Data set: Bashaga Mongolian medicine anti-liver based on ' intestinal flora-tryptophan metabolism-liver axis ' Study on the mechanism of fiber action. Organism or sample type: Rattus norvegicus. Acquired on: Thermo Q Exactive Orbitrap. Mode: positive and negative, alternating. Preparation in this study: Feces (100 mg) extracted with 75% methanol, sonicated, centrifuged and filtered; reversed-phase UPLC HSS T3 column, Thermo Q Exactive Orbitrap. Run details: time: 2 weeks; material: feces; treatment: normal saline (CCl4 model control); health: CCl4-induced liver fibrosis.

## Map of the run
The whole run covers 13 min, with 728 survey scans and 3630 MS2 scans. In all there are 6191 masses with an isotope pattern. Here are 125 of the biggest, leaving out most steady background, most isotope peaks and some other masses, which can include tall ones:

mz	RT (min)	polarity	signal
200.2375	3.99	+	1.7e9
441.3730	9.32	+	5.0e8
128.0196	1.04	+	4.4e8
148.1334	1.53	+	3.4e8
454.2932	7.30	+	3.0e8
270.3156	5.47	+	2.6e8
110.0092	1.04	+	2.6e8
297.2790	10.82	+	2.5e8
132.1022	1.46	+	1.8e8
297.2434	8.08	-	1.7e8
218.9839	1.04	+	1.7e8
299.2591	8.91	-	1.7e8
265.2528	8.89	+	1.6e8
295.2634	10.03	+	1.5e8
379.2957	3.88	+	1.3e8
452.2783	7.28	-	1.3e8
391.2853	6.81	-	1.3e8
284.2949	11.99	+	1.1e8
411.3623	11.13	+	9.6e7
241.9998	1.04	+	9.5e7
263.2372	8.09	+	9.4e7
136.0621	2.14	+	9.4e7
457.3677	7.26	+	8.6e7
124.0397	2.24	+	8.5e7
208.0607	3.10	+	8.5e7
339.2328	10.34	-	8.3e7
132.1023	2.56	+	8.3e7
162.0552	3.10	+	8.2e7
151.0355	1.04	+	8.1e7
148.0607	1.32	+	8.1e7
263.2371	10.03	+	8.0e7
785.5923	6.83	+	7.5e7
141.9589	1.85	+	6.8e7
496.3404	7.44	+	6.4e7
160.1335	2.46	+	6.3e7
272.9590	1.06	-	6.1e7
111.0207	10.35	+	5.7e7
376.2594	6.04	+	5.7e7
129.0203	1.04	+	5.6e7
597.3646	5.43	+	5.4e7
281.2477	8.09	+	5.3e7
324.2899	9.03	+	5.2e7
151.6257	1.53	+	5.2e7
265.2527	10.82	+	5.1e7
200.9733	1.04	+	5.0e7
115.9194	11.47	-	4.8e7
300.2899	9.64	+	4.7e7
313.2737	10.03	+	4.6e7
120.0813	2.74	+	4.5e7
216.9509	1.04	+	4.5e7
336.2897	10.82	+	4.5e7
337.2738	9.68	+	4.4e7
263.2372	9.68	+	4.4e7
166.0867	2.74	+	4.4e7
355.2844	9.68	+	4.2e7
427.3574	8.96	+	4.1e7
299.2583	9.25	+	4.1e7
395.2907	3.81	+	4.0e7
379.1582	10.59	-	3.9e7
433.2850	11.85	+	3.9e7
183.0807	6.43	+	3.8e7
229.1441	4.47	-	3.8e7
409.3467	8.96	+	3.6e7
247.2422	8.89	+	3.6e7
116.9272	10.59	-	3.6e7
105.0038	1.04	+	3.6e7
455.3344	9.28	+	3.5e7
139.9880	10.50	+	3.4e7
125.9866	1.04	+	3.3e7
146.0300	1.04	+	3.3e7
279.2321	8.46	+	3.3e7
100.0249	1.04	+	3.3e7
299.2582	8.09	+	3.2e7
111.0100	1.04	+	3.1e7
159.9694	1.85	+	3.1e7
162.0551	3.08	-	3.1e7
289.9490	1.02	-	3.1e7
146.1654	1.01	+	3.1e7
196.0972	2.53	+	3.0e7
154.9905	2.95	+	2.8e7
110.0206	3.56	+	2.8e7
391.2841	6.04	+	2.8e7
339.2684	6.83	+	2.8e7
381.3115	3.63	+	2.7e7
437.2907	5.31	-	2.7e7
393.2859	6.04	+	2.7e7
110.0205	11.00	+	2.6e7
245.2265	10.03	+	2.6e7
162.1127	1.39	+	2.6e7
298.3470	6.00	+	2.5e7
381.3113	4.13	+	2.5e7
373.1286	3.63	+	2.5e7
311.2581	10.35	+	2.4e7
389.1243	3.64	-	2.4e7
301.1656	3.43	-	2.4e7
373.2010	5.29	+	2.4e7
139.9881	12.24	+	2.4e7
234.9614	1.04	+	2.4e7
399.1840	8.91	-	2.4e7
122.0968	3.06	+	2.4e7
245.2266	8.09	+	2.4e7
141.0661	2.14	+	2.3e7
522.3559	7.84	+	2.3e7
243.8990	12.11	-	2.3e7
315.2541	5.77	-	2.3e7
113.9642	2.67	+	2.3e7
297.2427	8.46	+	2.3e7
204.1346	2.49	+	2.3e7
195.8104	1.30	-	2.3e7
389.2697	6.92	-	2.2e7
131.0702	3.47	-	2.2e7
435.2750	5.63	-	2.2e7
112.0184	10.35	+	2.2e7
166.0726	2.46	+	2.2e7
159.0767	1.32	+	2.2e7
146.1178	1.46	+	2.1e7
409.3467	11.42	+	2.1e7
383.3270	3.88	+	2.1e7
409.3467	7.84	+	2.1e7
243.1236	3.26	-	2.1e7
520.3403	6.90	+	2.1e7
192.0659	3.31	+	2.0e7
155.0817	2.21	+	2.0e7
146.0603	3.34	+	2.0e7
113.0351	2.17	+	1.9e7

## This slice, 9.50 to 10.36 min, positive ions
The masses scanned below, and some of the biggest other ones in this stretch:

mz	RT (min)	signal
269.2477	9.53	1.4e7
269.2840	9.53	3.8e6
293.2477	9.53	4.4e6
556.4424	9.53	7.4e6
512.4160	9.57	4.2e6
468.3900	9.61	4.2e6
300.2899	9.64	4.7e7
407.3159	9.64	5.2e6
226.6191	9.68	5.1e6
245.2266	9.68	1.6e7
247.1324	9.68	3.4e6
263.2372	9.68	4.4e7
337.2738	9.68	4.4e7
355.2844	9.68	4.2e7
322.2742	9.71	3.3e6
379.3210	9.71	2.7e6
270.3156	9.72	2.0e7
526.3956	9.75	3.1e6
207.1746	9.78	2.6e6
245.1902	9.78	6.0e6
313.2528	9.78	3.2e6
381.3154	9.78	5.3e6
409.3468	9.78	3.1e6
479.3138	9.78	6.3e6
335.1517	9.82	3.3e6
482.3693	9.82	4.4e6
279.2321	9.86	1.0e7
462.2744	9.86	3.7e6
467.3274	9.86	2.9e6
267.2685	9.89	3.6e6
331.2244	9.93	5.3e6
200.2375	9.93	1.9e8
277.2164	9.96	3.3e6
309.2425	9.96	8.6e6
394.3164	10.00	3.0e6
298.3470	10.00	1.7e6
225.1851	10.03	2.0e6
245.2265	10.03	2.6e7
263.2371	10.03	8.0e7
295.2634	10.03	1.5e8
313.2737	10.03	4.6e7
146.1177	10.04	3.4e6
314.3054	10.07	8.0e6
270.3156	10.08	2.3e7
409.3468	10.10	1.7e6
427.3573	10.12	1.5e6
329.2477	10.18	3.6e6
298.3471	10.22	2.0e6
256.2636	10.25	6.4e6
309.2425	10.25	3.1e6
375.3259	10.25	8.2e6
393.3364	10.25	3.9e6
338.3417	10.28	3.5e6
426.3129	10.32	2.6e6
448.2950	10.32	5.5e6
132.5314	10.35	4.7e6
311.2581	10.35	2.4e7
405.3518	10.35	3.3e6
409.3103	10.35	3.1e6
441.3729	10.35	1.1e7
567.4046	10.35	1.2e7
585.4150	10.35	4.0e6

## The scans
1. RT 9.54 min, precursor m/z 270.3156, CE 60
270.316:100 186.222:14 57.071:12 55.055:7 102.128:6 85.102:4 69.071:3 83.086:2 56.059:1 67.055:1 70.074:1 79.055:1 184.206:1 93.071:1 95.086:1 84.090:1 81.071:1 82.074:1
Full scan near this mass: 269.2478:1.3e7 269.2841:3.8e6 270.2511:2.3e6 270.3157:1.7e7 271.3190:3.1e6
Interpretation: Composition C18H40N+; not identified further. Confidence 1.00. Class: Organonitrogen compounds.
Annotated peaks: 55.055 C4H7+; 57.071 C4H9+; 69.071 C5H9+; 83.086 C6H11+; 85.102 C6H13+; 102.128 C6H16N+; 184.206 C12H26N+ (C6H14 lost); 186.222 C12H28N+ (C6H12 lost); 270.316 precursor

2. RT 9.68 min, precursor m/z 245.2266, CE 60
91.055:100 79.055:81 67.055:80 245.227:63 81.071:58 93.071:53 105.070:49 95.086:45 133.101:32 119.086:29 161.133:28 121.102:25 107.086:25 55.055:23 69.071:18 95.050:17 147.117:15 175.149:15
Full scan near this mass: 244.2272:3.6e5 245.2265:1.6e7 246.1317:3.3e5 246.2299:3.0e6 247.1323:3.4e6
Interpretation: Composition C18H29+; not identified further. May be an in-source fragment. Confidence 1.00.
Annotated peaks: 55.055 C4H7+; 67.055 C5H7+; 69.071 C5H9+; 79.055 C6H7+; 81.071 C6H9+; 91.055 C7H7+; 93.071 C7H9+; 95.086 C7H11+; 105.070 C8H9+; 107.086 C8H11+; 119.086 C9H11+; 121.102 C9H13+; 133.101 C10H13+; 147.117 C11H15+ (C7H14 lost); 161.133 C12H17+ (C6H12 lost); 175.149 C13H19+ (C5H10 lost); 245.227 precursor

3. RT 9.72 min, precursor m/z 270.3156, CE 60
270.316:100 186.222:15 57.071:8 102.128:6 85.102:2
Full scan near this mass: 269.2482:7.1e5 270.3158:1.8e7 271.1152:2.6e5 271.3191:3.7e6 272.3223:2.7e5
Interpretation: Composition C18H40N+; not identified further. Confidence 1.00. Class: Organonitrogen compounds.
Annotated peaks: 57.071 C4H9+; 85.102 C6H13+; 102.128 C6H16N+; 186.222 C12H28N+ (C6H12 lost); 270.316 precursor

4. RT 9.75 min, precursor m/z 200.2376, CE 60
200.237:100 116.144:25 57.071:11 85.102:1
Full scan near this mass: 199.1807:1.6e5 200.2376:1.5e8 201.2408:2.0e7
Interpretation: Composition C13H30N+; not identified further. Confidence 0.99. Class: Organonitrogen compounds.
Annotated peaks: 57.071 C4H9+; 85.102 C6H13+; 116.144 C7H18N+ (C6H12 lost); 200.237 precursor

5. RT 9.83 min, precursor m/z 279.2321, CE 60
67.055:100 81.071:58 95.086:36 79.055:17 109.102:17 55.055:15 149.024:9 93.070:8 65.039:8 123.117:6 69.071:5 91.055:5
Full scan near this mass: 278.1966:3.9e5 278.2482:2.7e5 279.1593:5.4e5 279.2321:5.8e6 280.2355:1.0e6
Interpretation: Composition C18H31O2+; not identified further. Confidence 1.00. Class: Fatty Acyls.
Annotated peaks: 55.055 C4H7+; 65.039 C5H5+; 67.055 C5H7+; 69.071 C5H9+; 79.055 C6H7+; 81.071 C6H9+; 91.055 C7H7+; 93.070 C7H9+; 95.086 C7H11+; 109.102 C8H13+; 123.117 C9H15+

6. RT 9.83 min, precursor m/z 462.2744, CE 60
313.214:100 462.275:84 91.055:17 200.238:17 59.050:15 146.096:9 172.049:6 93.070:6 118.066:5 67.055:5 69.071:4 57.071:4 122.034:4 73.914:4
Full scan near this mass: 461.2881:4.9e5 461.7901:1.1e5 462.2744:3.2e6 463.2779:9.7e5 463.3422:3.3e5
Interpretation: Low-mass fragments fit 93.070 C7H9+, 91.055 C7H7+. Possible markers: 91.055 (benzyl or tropylium).

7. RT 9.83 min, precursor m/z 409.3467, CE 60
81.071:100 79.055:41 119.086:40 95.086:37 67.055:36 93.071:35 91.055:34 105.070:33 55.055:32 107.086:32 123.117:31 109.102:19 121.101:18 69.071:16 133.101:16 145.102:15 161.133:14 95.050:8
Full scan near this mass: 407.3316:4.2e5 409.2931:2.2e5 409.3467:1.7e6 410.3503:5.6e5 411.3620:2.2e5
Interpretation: Composition C29H45O+; not identified further. Confidence 0.99.
Annotated peaks: 55.055 C4H7+; 67.055 C5H7+; 69.071 C5H9+; 79.055 C6H7+; 81.071 C6H9+; 91.055 C7H7+; 93.071 C7H9+; 95.050 C6H7O+; 95.086 C7H11+; 105.070 C8H9+; 107.086 C8H11+; 109.102 C8H13+; 119.086 C9H11+; 121.101 C9H13+; 123.117 C9H15+; 133.101 C10H13+; 145.102 C11H13+; 161.133 C12H17+

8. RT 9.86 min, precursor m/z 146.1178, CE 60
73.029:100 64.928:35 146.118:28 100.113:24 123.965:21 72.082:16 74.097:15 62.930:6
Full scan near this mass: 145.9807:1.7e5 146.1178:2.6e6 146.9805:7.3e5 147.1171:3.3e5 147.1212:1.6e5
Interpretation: Composition C7H16NO2+; not identified further. Confidence 1.00.
Annotated peaks: 72.082 C4H10N+ (C3H6O2 lost); 73.029 C3H5O2+ (C4H11N lost); 74.097 C4H12N+ (C3H4O2 lost); 100.113 C6H14N+ (CH2O2 lost); 146.118 precursor

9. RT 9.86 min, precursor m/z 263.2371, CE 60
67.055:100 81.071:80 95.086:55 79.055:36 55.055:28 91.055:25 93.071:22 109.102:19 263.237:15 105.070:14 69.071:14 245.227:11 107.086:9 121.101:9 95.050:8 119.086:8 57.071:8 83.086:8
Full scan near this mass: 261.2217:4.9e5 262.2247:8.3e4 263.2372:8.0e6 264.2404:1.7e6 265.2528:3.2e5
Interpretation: Composition C18H31O+; not identified further. Confidence 1.00. Class: Fatty Acyls. May be an in-source fragment.
Annotated peaks: 55.055 C4H7+; 57.071 C4H9+; 67.055 C5H7+; 69.071 C5H9+; 79.055 C6H7+; 81.071 C6H9+; 83.086 C6H11+; 91.055 C7H7+; 93.071 C7H9+; 95.050 C6H7O+; 95.086 C7H11+; 105.070 C8H9+; 107.086 C8H11+; 109.102 C8H13+; 119.086 C9H11+; 121.101 C9H13+; 263.237 precursor

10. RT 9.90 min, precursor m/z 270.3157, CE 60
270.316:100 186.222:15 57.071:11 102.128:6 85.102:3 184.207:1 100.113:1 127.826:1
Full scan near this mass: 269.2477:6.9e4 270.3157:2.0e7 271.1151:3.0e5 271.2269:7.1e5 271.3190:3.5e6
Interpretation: Composition C18H40N+; not identified further. Confidence 1.00. Class: Organonitrogen compounds.
Annotated peaks: 57.071 C4H9+; 85.102 C6H13+; 100.113 C6H14N+; 102.128 C6H16N+; 184.207 C12H26N+ (C6H14 lost); 186.222 C12H28N+ (C6H12 lost); 270.316 precursor

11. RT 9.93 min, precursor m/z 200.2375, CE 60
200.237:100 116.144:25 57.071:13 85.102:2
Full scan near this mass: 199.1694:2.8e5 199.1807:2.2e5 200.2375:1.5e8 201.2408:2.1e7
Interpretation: Composition C13H30N+; not identified further. Confidence 0.99. Class: Organonitrogen compounds.
Annotated peaks: 57.071 C4H9+; 85.102 C6H13+; 116.144 C7H18N+ (C6H12 lost); 200.237 precursor

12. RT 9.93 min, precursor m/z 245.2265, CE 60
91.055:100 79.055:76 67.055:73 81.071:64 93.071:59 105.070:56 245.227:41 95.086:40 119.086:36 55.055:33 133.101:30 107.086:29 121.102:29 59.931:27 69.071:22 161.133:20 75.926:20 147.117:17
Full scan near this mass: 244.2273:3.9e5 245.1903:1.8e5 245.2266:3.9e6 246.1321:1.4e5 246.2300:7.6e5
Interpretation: Composition C18H29+; not identified further. Confidence 1.00.
Annotated peaks: 55.055 C4H7+; 67.055 C5H7+; 69.071 C5H9+; 79.055 C6H7+; 81.071 C6H9+; 91.055 C7H7+; 93.071 C7H9+; 95.086 C7H11+; 105.070 C8H9+; 107.086 C8H11+; 119.086 C9H11+; 121.102 C9H13+; 133.101 C10H13+; 147.117 C11H15+ (C7H14 lost); 161.133 C12H17+ (C6H12 lost); 245.227 precursor

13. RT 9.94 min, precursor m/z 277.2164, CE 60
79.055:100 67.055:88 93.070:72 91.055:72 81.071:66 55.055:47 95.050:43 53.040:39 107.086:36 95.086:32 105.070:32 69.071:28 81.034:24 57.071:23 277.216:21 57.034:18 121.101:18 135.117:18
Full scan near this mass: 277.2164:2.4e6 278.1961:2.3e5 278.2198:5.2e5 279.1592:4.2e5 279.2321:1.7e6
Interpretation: Composition C18H29O2+; not identified further. May be an in-source fragment. Confidence 1.00.
Annotated peaks: 53.040 C4H5+; 55.055 C4H7+; 57.034 C3H5O+; 57.071 C4H9+; 67.055 C5H7+; 69.071 C5H9+; 79.055 C6H7+; 81.034 C5H5O+; 81.071 C6H9+; 91.055 C7H7+; 93.070 C7H9+; 95.050 C6H7O+; 95.086 C7H11+; 105.070 C8H9+; 107.086 C8H11+; 121.101 C9H13+; 135.117 C10H15+; 277.216 precursor

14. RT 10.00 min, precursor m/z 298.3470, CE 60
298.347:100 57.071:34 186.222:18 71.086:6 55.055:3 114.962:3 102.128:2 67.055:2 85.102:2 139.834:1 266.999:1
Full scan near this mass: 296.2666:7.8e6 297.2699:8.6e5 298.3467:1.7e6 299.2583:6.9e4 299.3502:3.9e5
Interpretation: Composition C20H44N+; not identified further. Confidence 1.00. Class: Organonitrogen compounds.
Annotated peaks: 55.055 C4H7+; 57.071 C4H9+; 71.086 C5H11+; 85.102 C6H13+; 102.128 C6H16N+; 298.347 precursor

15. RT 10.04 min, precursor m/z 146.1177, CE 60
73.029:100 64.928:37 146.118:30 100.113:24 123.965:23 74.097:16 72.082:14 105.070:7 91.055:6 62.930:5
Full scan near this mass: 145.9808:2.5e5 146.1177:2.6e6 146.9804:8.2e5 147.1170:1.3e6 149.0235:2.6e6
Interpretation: Composition C7H16NO2+; not identified further. Confidence 1.00.
Annotated peaks: 72.082 C4H10N+ (C3H6O2 lost); 73.029 C3H5O2+ (C4H11N lost); 74.097 C4H12N+ (C3H4O2 lost); 100.113 C6H14N+ (CH2O2 lost); 146.118 precursor

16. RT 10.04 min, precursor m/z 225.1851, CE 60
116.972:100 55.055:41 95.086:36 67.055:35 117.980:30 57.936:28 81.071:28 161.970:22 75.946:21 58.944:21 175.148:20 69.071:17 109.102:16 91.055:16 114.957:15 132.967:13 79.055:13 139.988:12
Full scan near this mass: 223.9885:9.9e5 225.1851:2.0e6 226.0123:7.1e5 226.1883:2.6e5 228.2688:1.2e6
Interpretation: Composition C14H25O2+; not identified further. Much of the strong signal is not assigned to this ion.

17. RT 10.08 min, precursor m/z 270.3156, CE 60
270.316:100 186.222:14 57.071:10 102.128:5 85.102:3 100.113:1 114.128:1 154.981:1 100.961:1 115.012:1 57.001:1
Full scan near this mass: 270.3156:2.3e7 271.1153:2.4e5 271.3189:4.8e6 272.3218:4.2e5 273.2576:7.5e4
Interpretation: Composition C18H40N+; not identified further. Confidence 1.00. Class: Organonitrogen compounds.
Annotated peaks: 57.071 C4H9+; 85.102 C6H13+; 100.113 C6H14N+; 102.128 C6H16N+; 114.128 C7H16N+; 186.222 C12H28N+ (C6H12 lost); 270.316 precursor

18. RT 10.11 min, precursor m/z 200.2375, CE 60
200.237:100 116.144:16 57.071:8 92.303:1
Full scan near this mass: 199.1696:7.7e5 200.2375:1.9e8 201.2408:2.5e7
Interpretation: Composition C13H30N+; not identified further. Confidence 0.97. Class: Organonitrogen compounds. This scan alone may not settle the call.
Annotated peaks: 57.071 C4H9+; 116.144 C7H18N+ (C6H12 lost); 200.237 precursor

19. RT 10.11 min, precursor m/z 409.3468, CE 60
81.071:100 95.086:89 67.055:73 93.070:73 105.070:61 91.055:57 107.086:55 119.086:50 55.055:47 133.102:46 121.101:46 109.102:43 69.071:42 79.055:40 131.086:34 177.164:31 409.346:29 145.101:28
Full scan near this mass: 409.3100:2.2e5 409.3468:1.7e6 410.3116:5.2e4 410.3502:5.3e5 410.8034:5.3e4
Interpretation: Composition C29H45O+; not identified further. Confidence 1.00.
Annotated peaks: 55.055 C4H7+; 67.055 C5H7+; 69.071 C5H9+; 79.055 C6H7+; 81.071 C6H9+; 91.055 C7H7+; 93.070 C7H9+; 95.086 C7H11+; 105.070 C8H9+; 107.086 C8H11+; 109.102 C8H13+; 119.086 C9H11+; 121.101 C9H13+; 131.086 C10H11+; 133.102 C10H13+; 145.101 C11H13+; 177.164 C13H21+; 409.346 precursor

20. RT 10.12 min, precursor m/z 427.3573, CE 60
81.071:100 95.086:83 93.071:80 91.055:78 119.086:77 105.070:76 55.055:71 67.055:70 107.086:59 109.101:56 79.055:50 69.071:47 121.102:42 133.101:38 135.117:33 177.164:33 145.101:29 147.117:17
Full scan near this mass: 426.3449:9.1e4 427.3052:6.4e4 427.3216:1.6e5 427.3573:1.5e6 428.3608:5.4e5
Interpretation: Composition C29H47O2+; not identified further. Confidence 0.99. Class: Prenol lipids.
Annotated peaks: 55.055 C4H7+; 67.055 C5H7+; 69.071 C5H9+; 79.055 C6H7+; 81.071 C6H9+; 91.055 C7H7+; 93.071 C7H9+; 95.086 C7H11+; 105.070 C8H9+; 107.086 C8H11+; 109.101 C8H13+; 119.086 C9H11+; 121.102 C9H13+; 133.101 C10H13+; 135.117 C10H15+; 145.101 C11H13+; 147.117 C11H15+; 177.164 C13H21+

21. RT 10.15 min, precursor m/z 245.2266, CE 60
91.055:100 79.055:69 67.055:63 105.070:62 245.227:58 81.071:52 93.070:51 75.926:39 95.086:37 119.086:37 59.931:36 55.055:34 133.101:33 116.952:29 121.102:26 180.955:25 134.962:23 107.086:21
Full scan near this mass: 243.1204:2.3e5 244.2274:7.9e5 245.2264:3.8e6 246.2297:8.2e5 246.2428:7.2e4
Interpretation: Composition C18H29+; not identified further. Confidence 1.00.
Annotated peaks: 55.055 C4H7+; 67.055 C5H7+; 79.055 C6H7+; 81.071 C6H9+; 91.055 C7H7+; 93.070 C7H9+; 95.086 C7H11+; 105.070 C8H9+; 107.086 C8H11+; 119.086 C9H11+; 121.102 C9H13+; 133.101 C10H13+; 245.227 precursor

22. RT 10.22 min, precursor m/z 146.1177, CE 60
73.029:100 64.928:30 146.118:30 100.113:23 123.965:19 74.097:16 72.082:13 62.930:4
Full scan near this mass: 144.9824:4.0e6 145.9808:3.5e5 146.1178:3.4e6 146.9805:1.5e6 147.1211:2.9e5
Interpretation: Composition C7H16NO2+; not identified further. Confidence 1.00.
Annotated peaks: 72.082 C4H10N+ (C3H6O2 lost); 73.029 C3H5O2+ (C4H11N lost); 74.097 C4H12N+ (C3H4O2 lost); 100.113 C6H14N+ (CH2O2 lost); 146.118 precursor

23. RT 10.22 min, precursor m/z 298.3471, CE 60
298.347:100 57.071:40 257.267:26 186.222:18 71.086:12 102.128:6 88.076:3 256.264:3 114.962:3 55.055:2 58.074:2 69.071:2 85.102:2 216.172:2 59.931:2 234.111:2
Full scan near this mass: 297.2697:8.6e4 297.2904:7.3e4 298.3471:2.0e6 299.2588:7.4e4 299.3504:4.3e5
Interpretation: Composition C20H44N+; not identified further. Confidence 1.00. Class: Organonitrogen compounds.
Annotated peaks: 55.055 C4H7+; 57.071 C4H9+; 69.071 C5H9+; 71.086 C5H11+; 85.102 C6H13+; 102.128 C6H16N+; 186.222 C12H28N+; 298.347 precursor

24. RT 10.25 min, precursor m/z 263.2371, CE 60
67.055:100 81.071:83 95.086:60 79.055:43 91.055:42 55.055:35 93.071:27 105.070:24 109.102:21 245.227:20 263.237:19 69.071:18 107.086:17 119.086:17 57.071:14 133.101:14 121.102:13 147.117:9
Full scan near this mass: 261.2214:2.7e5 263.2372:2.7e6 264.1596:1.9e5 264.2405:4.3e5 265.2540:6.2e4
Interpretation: Composition C18H31O+; not identified further. Confidence 1.00. Class: Fatty Acyls.
Annotated peaks: 55.055 C4H7+; 57.071 C4H9+; 67.055 C5H7+; 69.071 C5H9+; 79.055 C6H7+; 81.071 C6H9+; 91.055 C7H7+; 93.071 C7H9+; 95.086 C7H11+; 105.070 C8H9+; 107.086 C8H11+; 109.102 C8H13+; 119.086 C9H11+; 121.102 C9H13+; 133.101 C10H13+; 147.117 C11H15+; 245.227 C18H29+ (H2O lost); 263.237 precursor

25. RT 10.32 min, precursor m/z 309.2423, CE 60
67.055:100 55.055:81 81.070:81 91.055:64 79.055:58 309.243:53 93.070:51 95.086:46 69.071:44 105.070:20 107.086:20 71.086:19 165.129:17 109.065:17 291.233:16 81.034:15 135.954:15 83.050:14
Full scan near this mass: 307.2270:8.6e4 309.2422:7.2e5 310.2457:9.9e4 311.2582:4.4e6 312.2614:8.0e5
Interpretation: A weak lead: MG 16:2, C19H34O4, [M+H-H2O]+. Confidence 0.55.
Annotated peaks: 55.055 C4H7+; 67.055 C5H7+; 69.071 C5H9+; 71.086 C5H11+; 79.055 C6H7+; 81.034 C5H5O+; 81.070 C6H9+; 83.050 C5H7O+; 91.055 C7H7+; 93.070 C7H9+; 95.086 C7H11+; 105.070 C8H9+; 107.086 C8H11+; 109.065 C7H9O+; 165.129 C11H17O+; 291.233 C19H31O2+ (H2O lost); 309.243 precursor

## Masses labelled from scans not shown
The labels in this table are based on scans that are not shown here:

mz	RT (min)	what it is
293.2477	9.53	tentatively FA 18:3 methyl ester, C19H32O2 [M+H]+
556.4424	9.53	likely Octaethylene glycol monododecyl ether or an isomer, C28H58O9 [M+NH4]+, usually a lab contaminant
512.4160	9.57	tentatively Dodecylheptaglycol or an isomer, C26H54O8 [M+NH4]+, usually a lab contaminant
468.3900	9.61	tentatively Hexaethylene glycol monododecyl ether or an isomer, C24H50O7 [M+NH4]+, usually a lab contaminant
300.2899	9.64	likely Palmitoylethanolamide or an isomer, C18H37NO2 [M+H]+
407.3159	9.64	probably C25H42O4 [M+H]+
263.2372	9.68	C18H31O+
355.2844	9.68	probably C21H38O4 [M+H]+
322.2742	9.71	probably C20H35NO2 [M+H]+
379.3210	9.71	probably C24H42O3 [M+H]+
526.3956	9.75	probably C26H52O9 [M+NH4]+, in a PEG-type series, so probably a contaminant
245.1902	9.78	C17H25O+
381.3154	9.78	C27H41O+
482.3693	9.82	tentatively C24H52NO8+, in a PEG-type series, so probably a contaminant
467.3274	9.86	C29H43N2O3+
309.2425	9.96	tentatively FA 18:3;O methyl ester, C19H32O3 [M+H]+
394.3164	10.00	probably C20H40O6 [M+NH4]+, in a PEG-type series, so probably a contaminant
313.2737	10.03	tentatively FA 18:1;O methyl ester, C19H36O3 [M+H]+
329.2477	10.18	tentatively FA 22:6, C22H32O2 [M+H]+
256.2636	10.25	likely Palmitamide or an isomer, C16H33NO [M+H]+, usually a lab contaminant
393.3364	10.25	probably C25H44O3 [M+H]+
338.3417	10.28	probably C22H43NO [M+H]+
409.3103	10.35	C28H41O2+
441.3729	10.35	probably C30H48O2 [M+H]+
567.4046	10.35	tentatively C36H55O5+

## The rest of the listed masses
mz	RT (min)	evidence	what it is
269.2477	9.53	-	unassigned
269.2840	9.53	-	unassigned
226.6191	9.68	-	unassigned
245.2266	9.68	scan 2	C18H29+
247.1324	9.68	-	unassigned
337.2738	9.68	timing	probably [M+H-H2O]+ of the molecule that gives 355.2844 (C21H38O4)
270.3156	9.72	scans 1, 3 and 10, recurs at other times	C18H40N+ (perhaps background, or a peak's tail)
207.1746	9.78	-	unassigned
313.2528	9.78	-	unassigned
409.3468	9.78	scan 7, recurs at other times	C29H45O+ (perhaps background, or a peak's tail)
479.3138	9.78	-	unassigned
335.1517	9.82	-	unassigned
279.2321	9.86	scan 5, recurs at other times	C18H31O2+ (perhaps background, or a peak's tail)
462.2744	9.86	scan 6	unassigned
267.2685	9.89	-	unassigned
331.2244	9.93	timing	probably [M+Na]+ of the molecule that gives 309.2425 (tentatively FA 18:3;O methyl ester)
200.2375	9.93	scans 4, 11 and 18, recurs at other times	C13H30N+ (perhaps background, or a peak's tail)
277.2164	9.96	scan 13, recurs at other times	C18H29O2+ (perhaps background, or a peak's tail)
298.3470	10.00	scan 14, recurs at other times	C20H44N+ (perhaps background, or a peak's tail)
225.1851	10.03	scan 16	probably C14H25O2+ (the spectrum may be mixed)
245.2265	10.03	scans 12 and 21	C18H29+
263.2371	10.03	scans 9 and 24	C18H31O+
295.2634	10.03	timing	probably [M+H-H2O]+ of the molecule that gives 313.2737 (tentatively FA 18:1;O methyl ester)
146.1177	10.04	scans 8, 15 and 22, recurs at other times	C7H16NO2+ (perhaps background, or a peak's tail)
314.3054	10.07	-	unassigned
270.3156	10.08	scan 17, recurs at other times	C18H40N+ (perhaps background, or a peak's tail)
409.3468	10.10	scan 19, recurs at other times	C29H45O+ (perhaps background, or a peak's tail)
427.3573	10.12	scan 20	C29H47O2+
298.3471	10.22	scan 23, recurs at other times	C20H44N+ (perhaps background, or a peak's tail)
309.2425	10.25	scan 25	tentatively MG 16:2, C19H34O4 [M+H-H2O]+
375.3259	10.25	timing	probably [M+H-H2O]+ of the molecule that gives 393.3364 (C25H44O3)
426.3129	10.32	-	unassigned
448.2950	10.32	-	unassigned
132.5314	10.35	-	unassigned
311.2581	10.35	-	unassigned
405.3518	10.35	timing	probably [M+H-2H2O]+ of the molecule that gives 441.3729 (C30H48O2)
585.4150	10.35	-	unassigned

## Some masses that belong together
- At 9.68 min, 2 masses probably come from one molecule, C21H38O4: 355.2844 [M+H]+ and 337.2738 [M+H-H2O]+.
- At 9.96 min, 2 masses probably come from one molecule, tentatively FA 18:3;O methyl ester (C19H32O3): 309.2425 [M+H]+ and 331.2244 [M+Na]+.
- At 10.03 min, 2 masses probably come from one molecule, tentatively FA 18:1;O methyl ester (C19H36O3): 313.2737 [M+H]+ and 295.2634 [M+H-H2O]+.
- At 10.25 min, 2 masses probably come from one molecule, C25H44O3: 393.3364 [M+H]+ and 375.3259 [M+H-H2O]+.
- At 10.35 min, 2 masses probably come from one molecule, C30H48O2: 441.3729 [M+H]+ and 405.3518 [M+H-2H2O]+.